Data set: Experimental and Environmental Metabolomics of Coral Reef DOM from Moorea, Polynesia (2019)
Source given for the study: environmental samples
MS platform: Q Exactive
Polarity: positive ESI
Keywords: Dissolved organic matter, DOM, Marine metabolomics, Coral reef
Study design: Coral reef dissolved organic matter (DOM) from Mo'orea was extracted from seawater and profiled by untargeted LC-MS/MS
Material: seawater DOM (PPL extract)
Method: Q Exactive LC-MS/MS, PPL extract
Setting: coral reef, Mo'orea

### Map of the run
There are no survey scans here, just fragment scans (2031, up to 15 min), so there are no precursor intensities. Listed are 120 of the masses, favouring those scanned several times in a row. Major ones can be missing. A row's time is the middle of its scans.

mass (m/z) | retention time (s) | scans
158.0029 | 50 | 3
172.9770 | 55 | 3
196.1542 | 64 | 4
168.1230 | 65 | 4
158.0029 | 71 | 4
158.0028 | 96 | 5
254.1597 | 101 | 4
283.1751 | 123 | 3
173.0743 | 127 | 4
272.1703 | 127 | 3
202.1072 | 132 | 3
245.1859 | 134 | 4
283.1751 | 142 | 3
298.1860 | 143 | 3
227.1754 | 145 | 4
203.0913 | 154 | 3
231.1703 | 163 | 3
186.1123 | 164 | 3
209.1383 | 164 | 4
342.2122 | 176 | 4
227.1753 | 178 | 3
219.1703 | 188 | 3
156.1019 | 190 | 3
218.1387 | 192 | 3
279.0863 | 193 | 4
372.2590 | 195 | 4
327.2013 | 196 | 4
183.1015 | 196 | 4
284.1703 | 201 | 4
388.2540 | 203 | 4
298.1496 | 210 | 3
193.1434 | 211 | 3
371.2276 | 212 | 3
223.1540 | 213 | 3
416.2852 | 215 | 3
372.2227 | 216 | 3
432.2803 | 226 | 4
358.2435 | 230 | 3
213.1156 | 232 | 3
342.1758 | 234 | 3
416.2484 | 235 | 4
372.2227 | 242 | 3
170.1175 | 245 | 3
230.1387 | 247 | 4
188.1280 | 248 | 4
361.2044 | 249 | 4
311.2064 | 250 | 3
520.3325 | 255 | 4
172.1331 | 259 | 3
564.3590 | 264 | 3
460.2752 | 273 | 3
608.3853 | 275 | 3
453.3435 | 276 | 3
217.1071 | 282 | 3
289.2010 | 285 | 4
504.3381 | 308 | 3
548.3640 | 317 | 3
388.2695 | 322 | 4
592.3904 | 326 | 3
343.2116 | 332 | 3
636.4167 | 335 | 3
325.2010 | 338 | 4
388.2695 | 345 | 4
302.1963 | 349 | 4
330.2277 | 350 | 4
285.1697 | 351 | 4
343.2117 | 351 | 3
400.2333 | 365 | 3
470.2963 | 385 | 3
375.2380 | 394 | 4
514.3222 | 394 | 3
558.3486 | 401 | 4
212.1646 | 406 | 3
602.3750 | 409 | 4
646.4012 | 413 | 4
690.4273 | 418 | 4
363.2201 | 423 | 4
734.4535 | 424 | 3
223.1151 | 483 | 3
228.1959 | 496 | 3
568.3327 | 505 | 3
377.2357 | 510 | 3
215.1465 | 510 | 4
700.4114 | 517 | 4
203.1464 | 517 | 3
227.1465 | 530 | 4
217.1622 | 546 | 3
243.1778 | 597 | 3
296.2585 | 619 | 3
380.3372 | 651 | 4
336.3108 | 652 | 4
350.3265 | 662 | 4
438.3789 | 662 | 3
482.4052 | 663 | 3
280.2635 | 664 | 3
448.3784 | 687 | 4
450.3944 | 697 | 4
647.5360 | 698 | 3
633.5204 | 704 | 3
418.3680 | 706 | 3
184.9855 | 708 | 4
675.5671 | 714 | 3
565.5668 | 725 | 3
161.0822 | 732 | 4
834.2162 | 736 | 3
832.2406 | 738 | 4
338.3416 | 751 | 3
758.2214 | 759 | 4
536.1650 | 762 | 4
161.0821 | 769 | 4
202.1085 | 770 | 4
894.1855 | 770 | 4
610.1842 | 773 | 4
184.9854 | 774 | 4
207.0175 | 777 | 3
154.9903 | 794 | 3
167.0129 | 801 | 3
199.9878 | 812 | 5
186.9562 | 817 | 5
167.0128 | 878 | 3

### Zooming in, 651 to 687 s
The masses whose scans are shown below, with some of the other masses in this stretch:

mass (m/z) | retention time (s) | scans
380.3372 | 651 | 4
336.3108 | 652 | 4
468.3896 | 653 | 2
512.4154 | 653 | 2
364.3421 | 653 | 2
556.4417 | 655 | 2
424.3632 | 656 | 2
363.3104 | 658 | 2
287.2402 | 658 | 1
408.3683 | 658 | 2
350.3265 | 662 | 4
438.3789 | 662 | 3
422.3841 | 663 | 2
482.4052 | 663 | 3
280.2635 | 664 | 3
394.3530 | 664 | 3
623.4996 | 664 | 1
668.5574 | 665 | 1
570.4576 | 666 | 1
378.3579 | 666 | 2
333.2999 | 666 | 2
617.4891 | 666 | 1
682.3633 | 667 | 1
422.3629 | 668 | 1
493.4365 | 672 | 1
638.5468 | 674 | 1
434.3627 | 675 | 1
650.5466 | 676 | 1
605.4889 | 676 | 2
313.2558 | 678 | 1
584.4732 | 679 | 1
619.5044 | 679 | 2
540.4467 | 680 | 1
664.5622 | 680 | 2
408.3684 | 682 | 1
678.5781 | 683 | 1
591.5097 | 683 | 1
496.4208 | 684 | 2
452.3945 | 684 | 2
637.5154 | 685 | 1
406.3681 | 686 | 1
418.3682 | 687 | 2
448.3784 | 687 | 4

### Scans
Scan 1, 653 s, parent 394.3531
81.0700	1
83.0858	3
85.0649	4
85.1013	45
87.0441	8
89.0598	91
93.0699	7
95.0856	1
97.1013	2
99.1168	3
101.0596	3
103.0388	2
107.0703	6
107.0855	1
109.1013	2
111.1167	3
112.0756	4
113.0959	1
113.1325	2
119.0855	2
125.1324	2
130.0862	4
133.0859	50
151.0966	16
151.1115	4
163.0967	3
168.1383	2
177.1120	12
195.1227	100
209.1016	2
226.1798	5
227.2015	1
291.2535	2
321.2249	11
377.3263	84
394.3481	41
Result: C21H48NO5+; most likely C21H44O5 as [M+NH4]+. No structure assigned. (p = 0.98). Likely class: Organooxygen compounds.
Assigned peaks: 85.0649 C5H9O+ | 85.1013 C6H13+ | 87.0441 C4H7O2+ | 93.0699 C7H9+ | 107.0703 C4H11O3+ | 151.0966 C6H15O4+ | 151.1115 C10H15O+ | 195.1227 C8H19O5+ | 377.3263 C21H45O5+ (loss of NH3) | 394.3481 C21H48NO5+ precursor
Ranked candidates for C21H44O5 [M+NH4]+: 2-[2-[2-(2-tridecoxyethoxy)ethoxy]ethoxy]ethanol, CCCCCCCCCCCCCOCCOCCOCCOCCO 0.39 | 2-[2-[2-[2-(11-methyldodecoxy)ethoxy]ethoxy]ethoxy]ethanol, CC(C)CCCCCCCCCCOCCOCCOCCOCCO 0.11 | CCCCCCCCCC(C)CCOCCOCCOCCOCCO (in silico) 0.03 | not listed 0.47

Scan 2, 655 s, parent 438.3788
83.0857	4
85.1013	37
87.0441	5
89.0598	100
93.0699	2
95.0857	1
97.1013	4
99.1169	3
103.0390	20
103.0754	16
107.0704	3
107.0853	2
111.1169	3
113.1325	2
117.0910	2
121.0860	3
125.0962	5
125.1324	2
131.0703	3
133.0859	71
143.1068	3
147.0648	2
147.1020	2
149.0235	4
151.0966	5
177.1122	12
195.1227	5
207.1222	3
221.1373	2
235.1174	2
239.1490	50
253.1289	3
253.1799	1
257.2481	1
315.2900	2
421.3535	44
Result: C23H52NO6+; most likely C23H48O6 as [M+NH4]+. No structure assigned. (p = 0.97).
Assigned peaks: 85.1013 C6H13+ | 87.0441 C4H7O2+ | 97.1013 C7H13+ | 103.0390 C4H7O3+ | 103.0754 C5H11O2+ | 125.0962 C8H13O+ | 151.0966 C6H15O4+ | 195.1227 C8H19O5+ | 239.1490 C10H23O6+ | 421.3535 C23H49O6+ (loss of NH3)

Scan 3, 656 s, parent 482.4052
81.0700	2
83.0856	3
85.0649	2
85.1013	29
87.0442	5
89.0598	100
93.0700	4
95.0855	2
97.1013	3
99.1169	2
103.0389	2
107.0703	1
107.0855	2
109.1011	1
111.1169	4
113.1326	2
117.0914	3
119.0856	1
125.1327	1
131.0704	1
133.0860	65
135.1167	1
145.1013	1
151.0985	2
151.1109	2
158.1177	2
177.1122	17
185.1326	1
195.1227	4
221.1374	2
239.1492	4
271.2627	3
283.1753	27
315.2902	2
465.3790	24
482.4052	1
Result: C25H56NO7+; most likely C25H52O7 as [M+NH4]+. No structure assigned. (p = 0.98).
Assigned peaks: 85.1013 C6H13+ | 87.0442 C4H7O2+ | 93.0700 C7H9+ | 111.1169 C8H15+ | 283.1753 C12H27O7+ | 465.3790 C25H53O7+ (loss of NH3) | 482.4052 C25H56NO7+ precursor

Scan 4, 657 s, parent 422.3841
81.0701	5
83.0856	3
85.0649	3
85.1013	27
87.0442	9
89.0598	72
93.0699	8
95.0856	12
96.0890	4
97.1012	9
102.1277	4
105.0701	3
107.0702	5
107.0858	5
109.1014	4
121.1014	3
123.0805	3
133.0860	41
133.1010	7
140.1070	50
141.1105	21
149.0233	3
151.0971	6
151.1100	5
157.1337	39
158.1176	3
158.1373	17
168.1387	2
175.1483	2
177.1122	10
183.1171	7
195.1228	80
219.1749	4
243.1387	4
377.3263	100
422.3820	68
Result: Composition C23H52NO5+; not identified further. (p = 1.00).
Assigned peaks: 81.0701 C6H9+ | 85.1013 C6H13+ | 87.0442 C4H7O2+ | 93.0699 C7H9+ | 95.0856 C7H11+ | 97.1012 C7H13+ | 107.0702 C4H11O3+ | 107.0858 C8H11+ | 133.1010 C10H13+ | 151.0971 C6H15O4+ | 195.1228 C8H19O5+ | 377.3263 C21H45O5+ (loss of C2H7N) | 422.3820 C23H52NO5+ precursor

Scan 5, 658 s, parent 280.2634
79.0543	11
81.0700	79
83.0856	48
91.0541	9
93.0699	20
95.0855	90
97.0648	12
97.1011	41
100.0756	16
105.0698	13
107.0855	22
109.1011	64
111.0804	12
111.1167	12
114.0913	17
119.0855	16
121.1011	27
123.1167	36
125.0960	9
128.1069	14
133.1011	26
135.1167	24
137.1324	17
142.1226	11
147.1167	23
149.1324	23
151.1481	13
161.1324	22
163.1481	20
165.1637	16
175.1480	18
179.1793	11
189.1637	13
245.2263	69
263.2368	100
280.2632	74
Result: Composition C18H34NO+; not identified further. (p = 0.99).
Assigned peaks: 79.0543 C6H7+ | 81.0700 C6H9+ | 83.0856 C6H11+ | 91.0541 C7H7+ | 93.0699 C7H9+ | 95.0855 C7H11+ | 97.0648 C6H9O+ | 97.1011 C7H13+ | 100.0756 C5H10NO+ | 105.0698 C8H9+ | 107.0855 C8H11+ | 109.1011 C8H13+ | 111.0804 C7H11O+ | 111.1167 C8H15+ | 114.0913 C6H12NO+ | 119.0855 C9H11+ | 121.1011 C9H13+ | 123.1167 C9H15+ | 125.0960 C8H13O+ | 128.1069 C7H14NO+ | 133.1011 C10H13+ | 135.1167 C10H15+ | 137.1324 C10H17+ | 142.1226 C8H16NO+ | 147.1167 C11H15+ | 149.1324 C11H17+ | 151.1481 C11H19+ | 163.1481 C12H19+ | 165.1637 C12H21+ | 179.1793 C13H23+ | 245.2263 C18H29+ (loss of H2O + NH3) | 263.2368 C18H31O+ (loss of NH3) | 280.2632 C18H34NO+ precursor

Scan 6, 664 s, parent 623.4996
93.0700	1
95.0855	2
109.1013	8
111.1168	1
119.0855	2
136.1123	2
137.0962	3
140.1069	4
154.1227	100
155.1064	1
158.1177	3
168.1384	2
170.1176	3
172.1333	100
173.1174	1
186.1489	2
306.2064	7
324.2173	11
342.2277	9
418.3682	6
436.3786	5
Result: C36H67N2O6+; most likely C36H66N2O6 as [M+H]+. No structure assigned. (p = 0.72).
Assigned peaks: 109.1013 C8H13+ | 154.1227 C9H16NO+ | 172.1333 C9H18NO2+ | 306.2064 C18H28NO3+ | 324.2173 C18H30NO4+ | 342.2277 C18H32NO5+ | 418.3682 C27H48NO2+ | 436.3786 C27H50NO3+
Ranked candidates for C36H66N2O6 [M+H]+: CCCCCCCCC=CCCCCCCCC(=O)NCCCCCCC(CNC(=O)C1OC(C)(C)OCC1(C)C)C(=O)O 0.15 | CCCCCCCCC=CCCCCCCCC(=O)NC(CC(C)C)CC(CNC(=O)C1OC(C)(C)OCC1(C)C)C(=O)O 0.14 | CCCCCCCCCCCCCCCCCC(=O)NOC(=O)CCCCCCCC(=O)NCC1(CC(=O)O)CCCCC1 (in silico) 0.08 | not listed 0.63

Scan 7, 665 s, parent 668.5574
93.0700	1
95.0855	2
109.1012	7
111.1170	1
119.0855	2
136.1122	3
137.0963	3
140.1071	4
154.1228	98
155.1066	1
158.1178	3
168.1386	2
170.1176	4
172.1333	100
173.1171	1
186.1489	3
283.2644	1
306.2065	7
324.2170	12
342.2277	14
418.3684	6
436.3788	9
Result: Low-mass fragments fit 172.1333 C9H18NO2+, 154.1228 C9H16NO+, 109.1012 C8H13+. Formula candidates: C38H74N3O6+, score 0.31. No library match.

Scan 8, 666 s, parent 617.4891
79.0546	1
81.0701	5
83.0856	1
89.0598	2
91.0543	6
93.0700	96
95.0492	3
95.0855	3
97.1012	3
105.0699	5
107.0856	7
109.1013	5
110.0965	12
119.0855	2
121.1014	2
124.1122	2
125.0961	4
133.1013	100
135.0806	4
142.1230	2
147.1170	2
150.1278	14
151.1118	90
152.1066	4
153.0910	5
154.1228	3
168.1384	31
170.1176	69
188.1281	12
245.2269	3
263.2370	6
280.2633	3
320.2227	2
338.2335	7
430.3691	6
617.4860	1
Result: Best ion formula, uncertain: C37H65N2O5+. (p = 0.60).
Assigned peaks: 81.0701 C6H9+ | 91.0543 C7H7+ | 93.0700 C7H9+ | 105.0699 C8H9+ | 107.0856 C8H11+ | 109.1013 C8H13+ | 110.0965 C7H12N+ | 133.1013 C10H13+ | 150.1278 C10H16N+ | 151.1118 C10H15O+ | 153.0910 C9H13O2+ | 168.1384 C10H18NO+ | 170.1176 C9H16NO2+ | 188.1281 C9H18NO3+ | 263.2370 C18H31O+ | 338.2335 C19H32NO4+ | 430.3691 C28H48NO2+ | 617.4860 C37H65N2O5+ precursor

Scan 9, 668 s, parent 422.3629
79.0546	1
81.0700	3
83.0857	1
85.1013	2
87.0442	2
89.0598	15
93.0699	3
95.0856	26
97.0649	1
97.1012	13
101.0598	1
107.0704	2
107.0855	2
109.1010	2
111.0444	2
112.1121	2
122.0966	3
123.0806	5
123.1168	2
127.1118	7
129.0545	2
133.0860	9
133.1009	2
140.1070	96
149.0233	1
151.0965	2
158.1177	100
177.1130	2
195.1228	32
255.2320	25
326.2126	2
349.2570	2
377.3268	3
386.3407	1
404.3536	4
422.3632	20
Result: C26H48NO3+; most likely C26H47NO3 as [M+H]+. No structure assigned. (p = 0.78).
Assigned peaks: 95.0856 C7H11+ | 97.1012 C7H13+ | 123.0806 C8H11O+ | 127.1118 C8H15O+ | 140.1070 C8H14NO+ | 158.1177 C8H16NO2+ | 255.2320 C16H31O2+ | 422.3632 C26H48NO3+ precursor

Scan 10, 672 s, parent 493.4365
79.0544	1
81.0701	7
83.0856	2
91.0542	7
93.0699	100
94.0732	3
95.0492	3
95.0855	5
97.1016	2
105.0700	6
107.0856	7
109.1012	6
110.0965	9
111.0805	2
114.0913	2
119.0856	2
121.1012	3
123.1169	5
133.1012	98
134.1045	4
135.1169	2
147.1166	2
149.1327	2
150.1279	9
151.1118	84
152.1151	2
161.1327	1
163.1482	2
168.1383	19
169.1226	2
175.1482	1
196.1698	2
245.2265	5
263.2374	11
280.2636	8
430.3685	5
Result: Best ion formula, uncertain: C30H57N2O3+. This ion alone may not settle the call. (p = 0.88).
Assigned peaks: 81.0701 C6H9+ | 91.0542 C7H7+ | 93.0699 C7H9+ | 95.0855 C7H11+ | 105.0700 C8H9+ | 107.0856 C8H11+ | 109.1012 C8H13+ | 110.0965 C7H12N+ | 123.1169 C9H15+ | 133.1012 C10H13+ | 150.1279 C10H16N+ | 151.1118 C10H15O+ | 168.1383 C10H18NO+ | 245.2265 C18H29+ | 263.2374 C18H31O+ | 280.2636 C18H34NO+ | 430.3685 C28H48NO2+

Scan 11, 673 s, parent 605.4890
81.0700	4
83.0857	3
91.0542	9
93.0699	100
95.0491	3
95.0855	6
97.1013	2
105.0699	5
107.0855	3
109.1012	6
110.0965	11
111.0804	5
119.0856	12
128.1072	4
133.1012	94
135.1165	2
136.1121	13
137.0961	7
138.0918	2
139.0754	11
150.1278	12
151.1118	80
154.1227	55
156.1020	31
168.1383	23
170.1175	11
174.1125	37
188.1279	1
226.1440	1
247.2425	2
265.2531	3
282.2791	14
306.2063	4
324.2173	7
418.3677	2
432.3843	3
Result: Best ion formula, uncertain: C36H65N2O5+. (p = 0.79).
Assigned peaks: 81.0700 C6H9+ | 91.0542 C7H7+ | 93.0699 C7H9+ | 95.0855 C7H11+ | 105.0699 C8H9+ | 109.1012 C8H13+ | 110.0965 C7H12N+ | 111.0804 C7H11O+ | 119.0856 C9H11+ | 133.1012 C10H13+ | 136.1121 C9H14N+ | 137.0961 C9H13O+ | 139.0754 C8H11O2+ | 150.1278 C10H16N+ | 151.1118 C10H15O+ | 154.1227 C9H16NO+ | 156.1020 C8H14NO2+ | 168.1383 C10H18NO+ | 170.1175 C9H16NO2+ | 174.1125 C8H16NO3+ | 282.2791 C18H36NO+ | 324.2173 C18H30NO4+

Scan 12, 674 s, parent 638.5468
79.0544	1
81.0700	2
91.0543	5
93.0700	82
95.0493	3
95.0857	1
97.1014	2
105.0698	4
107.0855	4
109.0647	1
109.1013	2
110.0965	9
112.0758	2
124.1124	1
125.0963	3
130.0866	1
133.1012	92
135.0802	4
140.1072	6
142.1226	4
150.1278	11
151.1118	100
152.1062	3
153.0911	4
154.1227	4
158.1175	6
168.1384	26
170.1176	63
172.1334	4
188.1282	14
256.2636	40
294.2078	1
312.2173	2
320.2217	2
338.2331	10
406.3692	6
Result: Best ion formula, uncertain: C37H72N3O5+. This ion alone may not settle the call. (p = 0.65).
Assigned peaks: 91.0543 C7H7+ | 93.0700 C7H9+ | 110.0965 C7H12N+ | 133.1012 C10H13+ | 140.1072 C8H14NO+ | 150.1278 C10H16N+ | 151.1118 C10H15O+ | 153.0911 C9H13O2+ | 158.1175 C8H16NO2+ | 168.1384 C10H18NO+ | 170.1176 C9H16NO2+ | 188.1282 C9H18NO3+ | 256.2636 C16H34NO+ | 338.2331 C19H32NO4+ | 406.3692 C26H48NO2+

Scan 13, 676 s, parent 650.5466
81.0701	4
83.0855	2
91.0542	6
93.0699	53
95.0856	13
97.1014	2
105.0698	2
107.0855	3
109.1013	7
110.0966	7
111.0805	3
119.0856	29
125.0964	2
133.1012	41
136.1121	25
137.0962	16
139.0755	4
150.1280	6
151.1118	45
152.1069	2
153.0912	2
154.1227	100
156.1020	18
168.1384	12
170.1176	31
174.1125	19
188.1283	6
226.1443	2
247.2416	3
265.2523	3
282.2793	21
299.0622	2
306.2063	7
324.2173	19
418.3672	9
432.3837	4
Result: Low-mass fragments fit 174.1125 C8H16NO3+, 170.1176 C9H16NO2+, 168.1384 C10H18NO+, 156.1020 C8H14NO2+, 154.1227 C9H16NO+, 151.1118 C10H15O+, 150.1280 C10H16N+, 137.0962 C9H13O+, 136.1121 C9H14N+, 133.1012 C10H13+, 119.0856 C9H11+, 110.0966 C7H12N+, 109.1013 C8H13+, 95.0856 C7H11+, 93.0699 C7H9+, 91.0542 C7H7+. Formula candidates: C38H72N3O5+, score 0.29. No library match.

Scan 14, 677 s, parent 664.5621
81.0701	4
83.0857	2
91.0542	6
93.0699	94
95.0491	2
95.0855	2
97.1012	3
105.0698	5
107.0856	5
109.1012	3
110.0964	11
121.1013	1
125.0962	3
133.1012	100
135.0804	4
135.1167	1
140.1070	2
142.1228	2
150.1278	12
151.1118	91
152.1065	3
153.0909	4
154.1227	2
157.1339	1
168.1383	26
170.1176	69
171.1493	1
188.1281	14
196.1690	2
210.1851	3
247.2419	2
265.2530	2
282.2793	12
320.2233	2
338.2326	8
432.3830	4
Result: Low-mass fragments fit 170.1176 C9H16NO2+, 168.1383 C10H18NO+, 151.1118 C10H15O+, 150.1278 C10H16N+, 133.1012 C10H13+, 110.0964 C7H12N+, 93.0699 C7H9+, 91.0542 C7H7+. Formula candidates: C39H74N3O5+, score 0.34. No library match.

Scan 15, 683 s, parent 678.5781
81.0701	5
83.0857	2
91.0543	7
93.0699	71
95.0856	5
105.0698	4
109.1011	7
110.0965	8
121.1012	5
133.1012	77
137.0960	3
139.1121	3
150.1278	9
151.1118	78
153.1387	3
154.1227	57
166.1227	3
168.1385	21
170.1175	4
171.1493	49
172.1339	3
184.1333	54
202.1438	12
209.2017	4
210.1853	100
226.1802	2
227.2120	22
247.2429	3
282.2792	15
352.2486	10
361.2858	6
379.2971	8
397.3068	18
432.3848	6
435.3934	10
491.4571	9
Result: Low-mass fragments fit 171.1493 C9H19N2O+, 168.1385 C10H18NO+, 154.1227 C9H16NO+, 151.1118 C10H15O+, 150.1278 C10H16N+, 133.1012 C10H13+, 110.0965 C7H12N+, 109.1011 C8H13+, 93.0699 C7H9+, 91.0543 C7H7+, 81.0701 C6H9+. Formula candidates: C40H76N3O5+, score 0.33. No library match.

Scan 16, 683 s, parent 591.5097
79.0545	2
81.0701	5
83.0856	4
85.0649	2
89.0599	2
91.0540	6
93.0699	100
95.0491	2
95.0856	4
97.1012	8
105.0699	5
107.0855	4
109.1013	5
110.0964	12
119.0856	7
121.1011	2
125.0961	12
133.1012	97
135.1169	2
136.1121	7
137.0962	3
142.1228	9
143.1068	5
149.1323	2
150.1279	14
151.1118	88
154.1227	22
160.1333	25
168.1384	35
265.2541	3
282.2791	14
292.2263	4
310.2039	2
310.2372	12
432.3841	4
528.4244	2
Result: Best ion formula, uncertain: C36H67N2O4+. (p = 0.63).
Assigned peaks: 81.0701 C6H9+ | 83.0856 C6H11+ | 91.0540 C7H7+ | 93.0699 C7H9+ | 95.0856 C7H11+ | 97.1012 C7H13+ | 105.0699 C8H9+ | 107.0855 C8H11+ | 109.1013 C8H13+ | 110.0964 C7H12N+ | 119.0856 C9H11+ | 125.0961 C8H13O+ | 133.1012 C10H13+ | 136.1121 C9H14N+ | 142.1228 C8H16NO+ | 143.1068 C8H15O2+ | 150.1279 C10H16N+ | 151.1118 C10H15O+ | 154.1227 C9H16NO+ | 160.1333 C8H18NO2+ | 168.1384 C10H18NO+ | 282.2791 C18H36NO+ | 310.2372 C18H32NO3+

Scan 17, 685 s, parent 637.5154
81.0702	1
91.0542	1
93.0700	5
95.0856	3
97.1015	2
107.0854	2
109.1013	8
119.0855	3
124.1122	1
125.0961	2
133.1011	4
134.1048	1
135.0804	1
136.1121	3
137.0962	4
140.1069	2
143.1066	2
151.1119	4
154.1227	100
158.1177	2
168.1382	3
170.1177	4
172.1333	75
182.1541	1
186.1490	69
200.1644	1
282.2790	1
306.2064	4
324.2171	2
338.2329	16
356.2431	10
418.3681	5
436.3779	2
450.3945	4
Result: Best ion formula, uncertain: C37H69N2O6+. (p = 0.52).
Assigned peaks: 93.0700 C7H9+ | 109.1013 C8H13+ | 133.1011 C10H13+ | 154.1227 C9H16NO+ | 170.1177 C9H16NO2+ | 172.1333 C9H18NO2+ | 186.1490 C10H20NO2+ | 338.2329 C19H32NO4+ | 356.2431 C19H34NO5+ | 418.3681 C27H48NO2+

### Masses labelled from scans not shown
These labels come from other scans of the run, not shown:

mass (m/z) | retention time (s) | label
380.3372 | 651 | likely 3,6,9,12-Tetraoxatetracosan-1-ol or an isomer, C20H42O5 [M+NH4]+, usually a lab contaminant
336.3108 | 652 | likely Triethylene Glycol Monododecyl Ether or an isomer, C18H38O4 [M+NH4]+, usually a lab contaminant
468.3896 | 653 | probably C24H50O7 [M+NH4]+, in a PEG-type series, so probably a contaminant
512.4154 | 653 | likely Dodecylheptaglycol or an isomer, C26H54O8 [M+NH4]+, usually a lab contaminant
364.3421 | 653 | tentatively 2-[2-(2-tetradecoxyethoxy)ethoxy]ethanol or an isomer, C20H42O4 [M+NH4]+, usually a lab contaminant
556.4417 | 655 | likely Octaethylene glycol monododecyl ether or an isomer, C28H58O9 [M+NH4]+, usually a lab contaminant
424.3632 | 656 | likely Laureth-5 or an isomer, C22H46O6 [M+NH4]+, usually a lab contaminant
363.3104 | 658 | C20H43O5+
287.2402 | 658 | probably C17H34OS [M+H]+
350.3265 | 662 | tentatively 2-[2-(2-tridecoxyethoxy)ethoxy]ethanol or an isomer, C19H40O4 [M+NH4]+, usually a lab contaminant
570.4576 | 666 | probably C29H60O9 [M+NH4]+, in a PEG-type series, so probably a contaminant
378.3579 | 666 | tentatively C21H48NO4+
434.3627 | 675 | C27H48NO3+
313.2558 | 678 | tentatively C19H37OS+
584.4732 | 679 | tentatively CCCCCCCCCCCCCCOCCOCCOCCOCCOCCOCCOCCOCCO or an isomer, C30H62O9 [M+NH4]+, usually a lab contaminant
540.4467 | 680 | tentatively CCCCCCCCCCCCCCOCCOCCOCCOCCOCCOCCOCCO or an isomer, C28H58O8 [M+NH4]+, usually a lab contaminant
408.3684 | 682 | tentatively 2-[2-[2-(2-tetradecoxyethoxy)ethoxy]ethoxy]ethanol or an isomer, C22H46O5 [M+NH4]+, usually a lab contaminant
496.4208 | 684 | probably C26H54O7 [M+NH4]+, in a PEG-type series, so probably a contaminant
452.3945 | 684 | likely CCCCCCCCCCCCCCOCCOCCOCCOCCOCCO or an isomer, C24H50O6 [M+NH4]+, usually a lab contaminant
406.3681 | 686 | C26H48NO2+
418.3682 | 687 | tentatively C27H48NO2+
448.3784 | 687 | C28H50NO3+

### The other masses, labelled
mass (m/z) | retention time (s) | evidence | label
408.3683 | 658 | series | likely a PEG-type polymer or detergent, in a series 44.026 Da apart in neutral mass
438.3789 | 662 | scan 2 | probably C23H48O6 [M+NH4]+, in a PEG-type series, so probably a contaminant
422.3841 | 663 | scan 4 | C23H52NO5+
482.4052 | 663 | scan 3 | probably C25H52O7 [M+NH4]+, in a PEG-type series, so probably a contaminant
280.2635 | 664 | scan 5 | C18H34NO+
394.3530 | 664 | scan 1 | probably C21H44O5 [M+NH4]+, in a PEG-type series, so probably a contaminant
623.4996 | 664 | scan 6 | probably C36H66N2O6 [M+H]+
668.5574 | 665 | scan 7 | unknown
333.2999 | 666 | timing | probably [M+H]+ of the molecule that gives 350.3265 (tentatively 2-[2-(2-tridecoxyethoxy)ethoxy]ethanol or an isomer), usually a lab contaminant
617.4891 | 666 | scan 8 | tentatively C37H65N2O5+
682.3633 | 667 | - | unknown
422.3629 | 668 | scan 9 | probably C26H47NO3 [M+H]+
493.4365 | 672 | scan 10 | tentatively C30H57N2O3+
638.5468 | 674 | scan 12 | tentatively C37H72N3O5+
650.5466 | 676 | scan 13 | unknown
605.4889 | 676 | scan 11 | tentatively C36H65N2O5+
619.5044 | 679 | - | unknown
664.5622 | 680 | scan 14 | unknown
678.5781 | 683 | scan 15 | unknown
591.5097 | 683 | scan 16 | tentatively C36H67N2O4+
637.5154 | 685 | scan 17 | tentatively C37H69N2O6+

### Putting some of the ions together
- At 662 s, 2 masses probably come from one molecule, tentatively 2-[2-(2-tridecoxyethoxy)ethoxy]ethanol or an isomer (C19H40O4), usually a lab contaminant: 350.3265 [M+NH4]+ and 333.2999 [M+H]+.